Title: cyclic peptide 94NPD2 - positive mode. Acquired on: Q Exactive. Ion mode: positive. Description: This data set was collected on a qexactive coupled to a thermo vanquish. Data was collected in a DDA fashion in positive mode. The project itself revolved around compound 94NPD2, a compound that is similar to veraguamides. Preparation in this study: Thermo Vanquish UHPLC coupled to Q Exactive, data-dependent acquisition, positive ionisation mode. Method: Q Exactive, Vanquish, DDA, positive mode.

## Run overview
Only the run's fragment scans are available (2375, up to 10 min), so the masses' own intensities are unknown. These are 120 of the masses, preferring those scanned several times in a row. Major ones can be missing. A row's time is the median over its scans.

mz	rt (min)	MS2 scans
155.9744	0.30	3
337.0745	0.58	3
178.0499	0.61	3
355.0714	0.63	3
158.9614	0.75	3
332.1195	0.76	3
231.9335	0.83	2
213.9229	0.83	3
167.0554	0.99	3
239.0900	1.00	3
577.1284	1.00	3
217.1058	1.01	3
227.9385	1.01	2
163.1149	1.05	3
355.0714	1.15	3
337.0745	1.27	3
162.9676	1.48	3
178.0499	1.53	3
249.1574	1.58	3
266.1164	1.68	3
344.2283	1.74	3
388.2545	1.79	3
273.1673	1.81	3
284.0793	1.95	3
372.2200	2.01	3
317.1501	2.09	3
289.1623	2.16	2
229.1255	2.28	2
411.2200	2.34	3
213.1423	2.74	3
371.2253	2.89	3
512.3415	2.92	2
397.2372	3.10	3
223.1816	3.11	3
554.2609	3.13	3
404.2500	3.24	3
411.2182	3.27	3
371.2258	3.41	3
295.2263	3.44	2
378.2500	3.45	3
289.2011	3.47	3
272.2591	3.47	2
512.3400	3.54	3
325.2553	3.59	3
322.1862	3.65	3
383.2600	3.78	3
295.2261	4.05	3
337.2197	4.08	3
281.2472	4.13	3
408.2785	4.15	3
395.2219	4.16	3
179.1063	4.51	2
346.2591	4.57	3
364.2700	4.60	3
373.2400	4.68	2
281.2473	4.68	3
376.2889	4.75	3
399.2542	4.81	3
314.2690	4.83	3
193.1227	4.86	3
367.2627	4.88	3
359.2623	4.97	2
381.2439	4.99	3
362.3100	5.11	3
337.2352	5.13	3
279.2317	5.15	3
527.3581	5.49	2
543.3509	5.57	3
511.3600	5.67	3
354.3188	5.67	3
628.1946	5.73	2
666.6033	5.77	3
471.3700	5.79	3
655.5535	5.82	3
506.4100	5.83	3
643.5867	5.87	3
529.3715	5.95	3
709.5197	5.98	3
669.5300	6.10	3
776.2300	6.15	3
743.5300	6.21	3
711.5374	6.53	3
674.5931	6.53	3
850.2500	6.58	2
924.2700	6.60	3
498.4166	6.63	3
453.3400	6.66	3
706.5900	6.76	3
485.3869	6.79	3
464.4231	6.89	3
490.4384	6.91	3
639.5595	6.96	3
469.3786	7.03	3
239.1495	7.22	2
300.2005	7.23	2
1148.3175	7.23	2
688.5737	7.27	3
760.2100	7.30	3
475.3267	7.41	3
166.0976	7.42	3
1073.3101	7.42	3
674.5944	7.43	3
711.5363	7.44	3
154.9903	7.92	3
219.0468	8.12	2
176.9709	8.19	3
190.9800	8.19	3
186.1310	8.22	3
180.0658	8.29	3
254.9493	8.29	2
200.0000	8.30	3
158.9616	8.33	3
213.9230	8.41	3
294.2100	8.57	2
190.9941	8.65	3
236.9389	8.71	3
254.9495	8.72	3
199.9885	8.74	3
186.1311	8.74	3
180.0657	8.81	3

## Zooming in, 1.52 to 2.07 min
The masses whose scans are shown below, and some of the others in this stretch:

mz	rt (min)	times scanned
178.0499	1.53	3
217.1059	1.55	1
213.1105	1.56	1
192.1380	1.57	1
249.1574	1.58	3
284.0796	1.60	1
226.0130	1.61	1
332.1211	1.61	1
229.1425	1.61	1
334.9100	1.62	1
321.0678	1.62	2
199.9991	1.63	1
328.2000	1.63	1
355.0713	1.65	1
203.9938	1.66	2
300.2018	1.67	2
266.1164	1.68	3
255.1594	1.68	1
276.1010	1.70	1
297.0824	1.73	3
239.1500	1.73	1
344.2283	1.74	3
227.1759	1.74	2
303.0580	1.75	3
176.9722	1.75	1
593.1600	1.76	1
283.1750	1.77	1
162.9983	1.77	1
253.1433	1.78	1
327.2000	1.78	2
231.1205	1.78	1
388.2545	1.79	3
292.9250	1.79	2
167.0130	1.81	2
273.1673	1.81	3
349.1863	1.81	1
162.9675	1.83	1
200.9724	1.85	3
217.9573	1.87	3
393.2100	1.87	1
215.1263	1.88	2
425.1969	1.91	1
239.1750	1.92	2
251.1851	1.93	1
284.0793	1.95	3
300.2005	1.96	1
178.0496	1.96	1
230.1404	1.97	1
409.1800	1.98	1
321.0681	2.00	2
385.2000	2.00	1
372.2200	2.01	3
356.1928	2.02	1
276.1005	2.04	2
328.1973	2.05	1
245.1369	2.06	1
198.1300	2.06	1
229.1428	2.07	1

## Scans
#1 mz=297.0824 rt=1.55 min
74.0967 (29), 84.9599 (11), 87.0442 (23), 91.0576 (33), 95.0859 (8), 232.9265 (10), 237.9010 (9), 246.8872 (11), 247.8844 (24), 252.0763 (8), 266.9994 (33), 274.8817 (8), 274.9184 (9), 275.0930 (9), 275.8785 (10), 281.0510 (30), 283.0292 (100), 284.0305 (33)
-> Small ions: 95.0859 C7H11+, 87.0442 C4H7O2+, 74.0967 C4H12N+.

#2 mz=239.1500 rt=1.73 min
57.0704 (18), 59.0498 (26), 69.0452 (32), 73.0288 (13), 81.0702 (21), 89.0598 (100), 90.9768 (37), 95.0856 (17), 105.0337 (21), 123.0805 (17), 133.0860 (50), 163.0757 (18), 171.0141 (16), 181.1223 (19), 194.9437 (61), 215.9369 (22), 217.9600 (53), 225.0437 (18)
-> Small ions: 95.0856 C7H11+, 89.0598 C4H9O2+, 69.0452 C3H5N2+, 59.0498 C3H7O+, 57.0704 C4H9+. Often a marker: 89.0598 (polyethylene glycol unit); isomers are possible.

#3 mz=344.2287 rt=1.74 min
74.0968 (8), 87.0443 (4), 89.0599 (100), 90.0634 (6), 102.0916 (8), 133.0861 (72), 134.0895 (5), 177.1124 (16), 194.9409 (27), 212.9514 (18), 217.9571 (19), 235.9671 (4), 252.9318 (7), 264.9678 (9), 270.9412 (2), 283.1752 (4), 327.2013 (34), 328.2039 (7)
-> C14H30O8, seen as [M+NH4]+; assigned to heptaethylene glycol, OCCOCCOCCOCCOCCOCCOCCO. Estimated probability 0.92.
Annotated peaks:
- 87.0443 = C4H7O2+
- 89.0599 = C4H9O2+ (piece *CCOCCO)
- 133.0861 = C6H13O3+ (piece *CCOCCOCCO)
- 177.1124 = C8H17O4+ (piece *CCOCCOCCOCCO)
- 327.2013 = C14H31O8+ (loss of NH3)
Ranked candidates for C14H30O8 [M+NH4]+:
- heptaethylene glycol, OCCOCCOCCOCCOCCOCCOCCO (0.92)
- something else (0.08)

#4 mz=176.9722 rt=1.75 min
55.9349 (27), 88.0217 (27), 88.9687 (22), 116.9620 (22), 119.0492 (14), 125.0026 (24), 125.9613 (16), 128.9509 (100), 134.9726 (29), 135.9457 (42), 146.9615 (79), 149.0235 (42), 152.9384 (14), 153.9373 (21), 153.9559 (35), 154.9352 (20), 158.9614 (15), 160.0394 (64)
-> Likely inorganic or metal-containing ion. Estimated probability 0.65.

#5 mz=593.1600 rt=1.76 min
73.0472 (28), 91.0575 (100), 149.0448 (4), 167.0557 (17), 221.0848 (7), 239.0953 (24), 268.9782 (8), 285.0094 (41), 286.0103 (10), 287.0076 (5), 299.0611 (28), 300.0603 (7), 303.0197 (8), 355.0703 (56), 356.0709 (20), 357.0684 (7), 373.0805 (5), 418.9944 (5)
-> Likely siloxane background ion. Estimated probability 0.95.

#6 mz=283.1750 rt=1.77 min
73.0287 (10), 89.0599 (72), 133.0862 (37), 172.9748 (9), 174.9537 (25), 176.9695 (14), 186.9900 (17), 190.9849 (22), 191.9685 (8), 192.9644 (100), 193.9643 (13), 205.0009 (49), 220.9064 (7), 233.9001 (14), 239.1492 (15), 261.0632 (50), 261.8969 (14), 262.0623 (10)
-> Best ion formula, uncertain: C12H27O7+. Much of the strong signal is not assigned to this ion.

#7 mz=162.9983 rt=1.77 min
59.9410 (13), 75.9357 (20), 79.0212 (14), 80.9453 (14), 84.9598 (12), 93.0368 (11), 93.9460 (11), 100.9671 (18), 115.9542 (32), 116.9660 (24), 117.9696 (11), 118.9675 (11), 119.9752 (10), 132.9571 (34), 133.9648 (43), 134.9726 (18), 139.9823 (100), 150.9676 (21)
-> Likely inorganic or metal-containing ion. Estimated probability 0.80.

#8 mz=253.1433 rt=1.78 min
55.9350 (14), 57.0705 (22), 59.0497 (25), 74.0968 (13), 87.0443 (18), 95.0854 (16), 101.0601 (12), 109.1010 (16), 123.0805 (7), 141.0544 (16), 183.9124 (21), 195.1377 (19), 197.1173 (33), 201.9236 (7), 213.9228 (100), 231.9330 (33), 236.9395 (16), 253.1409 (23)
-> Best ion formula, uncertain: C14H21O4+.

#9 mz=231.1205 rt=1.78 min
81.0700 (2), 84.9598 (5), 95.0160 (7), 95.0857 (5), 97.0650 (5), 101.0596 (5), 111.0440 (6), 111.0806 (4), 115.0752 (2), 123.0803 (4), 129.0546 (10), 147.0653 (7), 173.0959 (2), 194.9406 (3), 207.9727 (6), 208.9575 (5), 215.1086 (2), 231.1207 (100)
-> Small ions: 95.0857 C7H11+, 81.0700 C6H9+.

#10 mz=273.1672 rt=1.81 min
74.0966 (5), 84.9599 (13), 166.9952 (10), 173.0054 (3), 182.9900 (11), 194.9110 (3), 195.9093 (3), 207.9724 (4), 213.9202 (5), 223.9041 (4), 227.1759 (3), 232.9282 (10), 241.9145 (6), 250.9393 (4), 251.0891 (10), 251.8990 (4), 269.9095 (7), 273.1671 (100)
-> Small ions: 74.0966 C4H12N+.

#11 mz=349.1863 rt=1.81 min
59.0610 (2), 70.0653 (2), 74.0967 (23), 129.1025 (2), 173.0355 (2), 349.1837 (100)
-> Elutes with scan 3, and the two masses fit one molecule, C14H30O8, as [M+NH4]+ there and [M+Na]+ here. From this scan alone: Small ions: 74.0967 C4H12N+, 70.0653 C4H8N+, 59.0610 C2H7N2+. Candidate ion formulas, none certain: C17H25N4O4+, score 0.12.

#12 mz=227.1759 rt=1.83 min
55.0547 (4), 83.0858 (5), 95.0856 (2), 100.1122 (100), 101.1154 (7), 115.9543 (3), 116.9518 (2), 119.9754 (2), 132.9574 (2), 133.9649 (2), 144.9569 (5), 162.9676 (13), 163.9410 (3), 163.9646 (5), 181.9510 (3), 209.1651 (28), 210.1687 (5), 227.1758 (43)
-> [M+H]+ of C12H22N2O2; best candidate, uncertain: 1,8-diazacyclotetradecane-2,7-dione, O=C1CCCCC(=O)NCCCCCCN1. This scan alone may not settle the call. Estimated probability 0.59.
Annotated peaks:
- 83.0858 = C6H11+
- 100.1122 = C6H14N+
- 209.1651 = C12H21N2O+ (loss of H2O)
- 227.1758 = C12H23N2O2+ (precursor)
Ranked candidates for C12H22N2O2 [M+H]+:
- 1,8-diazacyclotetradecane-2,7-dione, O=C1CCCCC(=O)NCCCCCCN1 (0.59)
- something else (0.41)

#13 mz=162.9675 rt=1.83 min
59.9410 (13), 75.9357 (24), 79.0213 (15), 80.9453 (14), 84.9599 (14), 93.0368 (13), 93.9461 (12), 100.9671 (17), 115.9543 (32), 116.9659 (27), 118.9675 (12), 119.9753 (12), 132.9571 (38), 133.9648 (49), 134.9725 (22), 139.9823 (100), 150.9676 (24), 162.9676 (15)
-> Likely inorganic or metal-containing ion. Estimated probability 0.80.

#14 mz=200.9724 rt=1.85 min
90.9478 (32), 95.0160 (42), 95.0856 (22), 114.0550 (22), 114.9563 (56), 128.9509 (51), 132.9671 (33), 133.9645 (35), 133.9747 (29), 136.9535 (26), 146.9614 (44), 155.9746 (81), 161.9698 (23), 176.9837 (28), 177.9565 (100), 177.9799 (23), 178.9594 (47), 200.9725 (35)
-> Likely inorganic or metal-containing ion. Estimated probability 0.65.

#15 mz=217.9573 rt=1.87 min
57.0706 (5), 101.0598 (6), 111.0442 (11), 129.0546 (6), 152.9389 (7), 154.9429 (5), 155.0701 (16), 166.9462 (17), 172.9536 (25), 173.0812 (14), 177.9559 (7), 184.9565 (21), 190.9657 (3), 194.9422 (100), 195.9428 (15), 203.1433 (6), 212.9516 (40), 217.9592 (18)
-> Likely inorganic or metal-containing ion. Estimated probability 0.80.

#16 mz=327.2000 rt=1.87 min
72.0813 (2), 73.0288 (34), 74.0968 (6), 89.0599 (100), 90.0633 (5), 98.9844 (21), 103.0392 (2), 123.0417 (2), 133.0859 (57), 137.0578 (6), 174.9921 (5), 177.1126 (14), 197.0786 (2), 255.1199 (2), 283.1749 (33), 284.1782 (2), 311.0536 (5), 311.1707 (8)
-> Elutes with scan 3, and the two masses fit one molecule, C14H30O8, as [M+NH4]+ there and [M+H]+ here. C14H30O8, seen as [M+H]+; assigned to heptaethylene glycol, OCCOCCOCCOCCOCCOCCOCCO. Estimated probability 0.96.
Annotated peaks:
- 73.0288 = C3H5O2+
- 89.0599 = C4H9O2+ (piece *CCOCCO)
- 133.0859 = C6H13O3+ (piece *CCOCCOCCO)
- 177.1126 = C8H17O4+ (piece *CCOCCOCCOCCO)
- 283.1749 = C12H27O7+ (loss of C2H4O)
- 311.1707 = C13H27O8+ (loss of CH4)
Ranked candidates for C14H30O8 [M+H]+:
- heptaethylene glycol, OCCOCCOCCOCCOCCOCCOCCO (0.96)
- something else (0.04)

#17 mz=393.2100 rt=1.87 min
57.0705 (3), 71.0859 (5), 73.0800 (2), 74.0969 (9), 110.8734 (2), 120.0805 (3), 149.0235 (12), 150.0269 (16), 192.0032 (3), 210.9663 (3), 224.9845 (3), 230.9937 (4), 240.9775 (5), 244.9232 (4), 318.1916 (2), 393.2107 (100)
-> Small ions: 120.0805 C8H10N+, 74.0969 C4H12N+, 71.0859 C5H11+, 57.0705 C4H9+. Often a marker: 120.0805 (phenylalanine immonium); isomers are possible.

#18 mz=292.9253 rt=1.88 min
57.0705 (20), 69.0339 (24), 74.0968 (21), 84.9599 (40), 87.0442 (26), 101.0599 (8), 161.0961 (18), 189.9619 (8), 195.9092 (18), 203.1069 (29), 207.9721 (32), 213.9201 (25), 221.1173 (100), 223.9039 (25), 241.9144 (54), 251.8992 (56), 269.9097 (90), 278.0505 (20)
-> Small ions: 87.0442 C4H7O2+, 74.0968 C4H12N+, 69.0339 C4H5O+, 57.0705 C4H9+.

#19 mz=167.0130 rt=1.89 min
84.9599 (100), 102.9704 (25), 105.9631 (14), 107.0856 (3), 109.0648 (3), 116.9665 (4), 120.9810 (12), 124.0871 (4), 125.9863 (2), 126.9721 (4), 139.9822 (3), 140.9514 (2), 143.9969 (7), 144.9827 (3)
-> Likely inorganic or metal-containing ion. Estimated probability 0.80.

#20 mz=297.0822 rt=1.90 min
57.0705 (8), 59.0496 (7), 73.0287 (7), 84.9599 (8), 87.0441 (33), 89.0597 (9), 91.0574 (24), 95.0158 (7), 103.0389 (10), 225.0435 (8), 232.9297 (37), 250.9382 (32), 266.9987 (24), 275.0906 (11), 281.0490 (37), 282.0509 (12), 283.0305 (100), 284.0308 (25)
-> Small ions: 103.0389 C4H7O3+, 89.0597 C4H9O2+, 87.0441 C4H7O2+, 73.0287 C3H5O2+, 59.0496 C3H7O+, 57.0705 C4H9+.

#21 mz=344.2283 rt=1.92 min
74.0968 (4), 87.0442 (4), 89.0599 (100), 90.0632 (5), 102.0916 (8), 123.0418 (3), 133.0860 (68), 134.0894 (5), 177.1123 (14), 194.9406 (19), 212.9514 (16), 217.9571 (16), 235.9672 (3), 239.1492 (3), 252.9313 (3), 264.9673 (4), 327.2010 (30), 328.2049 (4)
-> C14H30O8, seen as [M+NH4]+; assigned to heptaethylene glycol, OCCOCCOCCOCCOCCOCCOCCO. Estimated probability 0.93.
Annotated peaks:
- 89.0599 = C4H9O2+ (piece *CCOCCO)
- 133.0860 = C6H13O3+ (piece *CCOCCOCCO)
- 177.1123 = C8H17O4+ (piece *CCOCCOCCOCCO)
- 327.2010 = C14H31O8+ (loss of NH3)
Ranked candidates for C14H30O8 [M+NH4]+:
- heptaethylene glycol, OCCOCCOCCOCCOCCOCCOCCO (0.93)
- something else (0.07)

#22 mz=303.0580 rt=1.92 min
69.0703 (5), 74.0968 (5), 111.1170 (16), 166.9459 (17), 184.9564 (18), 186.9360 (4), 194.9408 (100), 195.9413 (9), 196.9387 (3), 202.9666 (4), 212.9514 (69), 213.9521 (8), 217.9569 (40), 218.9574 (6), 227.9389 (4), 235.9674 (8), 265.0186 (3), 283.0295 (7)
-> Likely inorganic or metal-containing ion. Estimated probability 0.80.

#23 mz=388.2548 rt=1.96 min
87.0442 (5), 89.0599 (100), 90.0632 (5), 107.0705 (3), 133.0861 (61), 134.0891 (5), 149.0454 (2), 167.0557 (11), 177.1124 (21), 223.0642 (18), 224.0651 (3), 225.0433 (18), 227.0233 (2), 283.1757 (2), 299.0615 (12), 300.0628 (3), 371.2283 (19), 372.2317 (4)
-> [M+NH4]+ of C16H34O9, probably Octaethylene glycol, OCCOCCOCCOCCOCCOCCOCCOCCO. Estimated probability 0.87. Likely class: Organooxygen compounds.
Annotated peaks:
- 87.0442 = C4H7O2+
- 89.0599 = C4H9O2+ (piece *CCOCCO)
- 133.0861 = C6H13O3+ (piece *CCOCCOCCO)
- 167.0557 = C5H11O6+
- 177.1124 = C8H17O4+ (piece *CCOCCOCCOCCO)
- 371.2283 = C16H35O9+ (loss of NH3)
Ranked candidates for C16H34O9 [M+NH4]+:
- Octaethylene glycol, OCCOCCOCCOCCOCCOCCOCCOCCO (0.87)
- something else (0.13)

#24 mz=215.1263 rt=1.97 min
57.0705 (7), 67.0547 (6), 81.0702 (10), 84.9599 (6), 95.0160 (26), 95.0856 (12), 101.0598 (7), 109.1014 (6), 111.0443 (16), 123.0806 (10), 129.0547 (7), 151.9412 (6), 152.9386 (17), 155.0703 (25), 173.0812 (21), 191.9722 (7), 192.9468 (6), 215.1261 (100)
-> Small ions: 109.1014 C8H13+, 95.0856 C7H11+, 81.0702 C6H9+, 67.0547 C5H7+, 57.0705 C4H9+.

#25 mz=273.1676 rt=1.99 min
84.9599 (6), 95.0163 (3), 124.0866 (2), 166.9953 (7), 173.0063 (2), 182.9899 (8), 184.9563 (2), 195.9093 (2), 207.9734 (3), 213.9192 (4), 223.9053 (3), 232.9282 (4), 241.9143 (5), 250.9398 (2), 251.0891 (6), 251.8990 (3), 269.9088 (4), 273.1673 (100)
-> Ion formula C12H26NaO5+; adduct and structure open. This ion alone may not settle the call.

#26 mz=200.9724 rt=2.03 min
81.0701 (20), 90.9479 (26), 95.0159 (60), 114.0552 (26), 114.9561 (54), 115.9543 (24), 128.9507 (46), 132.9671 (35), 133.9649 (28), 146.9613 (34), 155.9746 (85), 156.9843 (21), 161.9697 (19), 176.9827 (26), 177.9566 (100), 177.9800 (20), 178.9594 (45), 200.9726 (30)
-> Likely inorganic or metal-containing ion. Estimated probability 0.65.

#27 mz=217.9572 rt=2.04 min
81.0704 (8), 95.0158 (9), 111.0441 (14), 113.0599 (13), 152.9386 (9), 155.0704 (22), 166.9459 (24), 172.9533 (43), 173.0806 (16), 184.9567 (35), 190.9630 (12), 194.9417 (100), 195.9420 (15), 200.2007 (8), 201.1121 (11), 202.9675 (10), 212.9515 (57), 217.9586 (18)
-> Likely inorganic or metal-containing ion. Estimated probability 0.80.

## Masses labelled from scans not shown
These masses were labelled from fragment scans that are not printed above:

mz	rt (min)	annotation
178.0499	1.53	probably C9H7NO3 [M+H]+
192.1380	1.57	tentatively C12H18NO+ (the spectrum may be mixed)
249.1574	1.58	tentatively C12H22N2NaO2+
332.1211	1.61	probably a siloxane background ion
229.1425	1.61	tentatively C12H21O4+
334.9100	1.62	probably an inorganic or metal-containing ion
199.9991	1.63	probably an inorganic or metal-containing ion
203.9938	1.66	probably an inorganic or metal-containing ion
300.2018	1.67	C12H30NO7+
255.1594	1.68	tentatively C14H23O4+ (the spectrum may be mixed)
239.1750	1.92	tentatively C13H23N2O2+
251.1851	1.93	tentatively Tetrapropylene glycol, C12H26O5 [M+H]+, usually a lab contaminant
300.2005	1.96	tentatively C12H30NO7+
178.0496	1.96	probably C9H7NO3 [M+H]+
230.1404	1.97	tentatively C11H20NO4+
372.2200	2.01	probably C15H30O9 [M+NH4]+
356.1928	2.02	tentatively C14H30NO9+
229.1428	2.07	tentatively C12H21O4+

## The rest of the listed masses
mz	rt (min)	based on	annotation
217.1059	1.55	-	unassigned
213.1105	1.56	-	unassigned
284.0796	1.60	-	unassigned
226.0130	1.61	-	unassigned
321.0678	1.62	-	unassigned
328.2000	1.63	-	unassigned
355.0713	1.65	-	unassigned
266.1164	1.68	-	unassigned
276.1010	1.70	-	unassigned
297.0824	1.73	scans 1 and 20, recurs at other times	unassigned (perhaps background, or a peak's tail)
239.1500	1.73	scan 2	unassigned
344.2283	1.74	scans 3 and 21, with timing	probably [M+NH4]+ of the molecule that gives 327.2000 (heptaethylene glycol), usually a lab contaminant
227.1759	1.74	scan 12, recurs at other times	tentatively 1,8-diazacyclotetradecane-2,7-dione, C12H22N2O2 [M+H]+, usually a lab contaminant (perhaps background, or a peak's tail)
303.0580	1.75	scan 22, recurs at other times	probably an inorganic or metal-containing ion (perhaps background, or a peak's tail)
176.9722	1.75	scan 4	probably an inorganic or metal-containing ion
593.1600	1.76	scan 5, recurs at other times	probably a siloxane background ion (perhaps background, or a peak's tail)
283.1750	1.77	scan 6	tentatively C12H27O7+ (the spectrum may be mixed)
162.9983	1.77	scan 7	probably an inorganic or metal-containing ion
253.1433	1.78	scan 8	tentatively C14H21O4+
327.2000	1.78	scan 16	heptaethylene glycol, C14H30O8 [M+H]+, usually a lab contaminant
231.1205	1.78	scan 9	unassigned
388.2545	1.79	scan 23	likely Octaethylene glycol, C16H34O9 [M+NH4]+, usually a lab contaminant
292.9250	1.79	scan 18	unassigned
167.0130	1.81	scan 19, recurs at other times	probably an inorganic or metal-containing ion (perhaps background, or a peak's tail)
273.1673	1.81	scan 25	probably C12H26NaO5+
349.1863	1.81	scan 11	unassigned
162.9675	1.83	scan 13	probably an inorganic or metal-containing ion
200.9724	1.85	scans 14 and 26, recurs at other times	probably an inorganic or metal-containing ion (perhaps background, or a peak's tail)
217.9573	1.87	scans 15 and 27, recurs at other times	probably an inorganic or metal-containing ion (perhaps background, or a peak's tail)
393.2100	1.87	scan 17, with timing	probably [M+Na]+ of the molecule that gives 388.2545 (likely Octaethylene glycol), usually a lab contaminant
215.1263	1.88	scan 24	unassigned
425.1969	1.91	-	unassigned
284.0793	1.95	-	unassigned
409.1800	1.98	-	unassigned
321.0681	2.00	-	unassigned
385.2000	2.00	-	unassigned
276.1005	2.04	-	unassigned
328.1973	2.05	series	probably a PEG-type polymer or detergent, one of a series with steps of C2H4O
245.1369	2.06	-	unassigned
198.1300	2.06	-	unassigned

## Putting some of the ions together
- At 1.78 min, 2 masses probably come from one molecule, heptaethylene glycol (C14H30O8), usually a lab contaminant: 327.2000 [M+H]+ and 344.2283 [M+NH4]+.
- At 1.79 min, 2 masses probably come from one molecule, likely Octaethylene glycol (C16H34O9), usually a lab contaminant: 388.2545 [M+NH4]+ and 393.2100 [M+Na]+.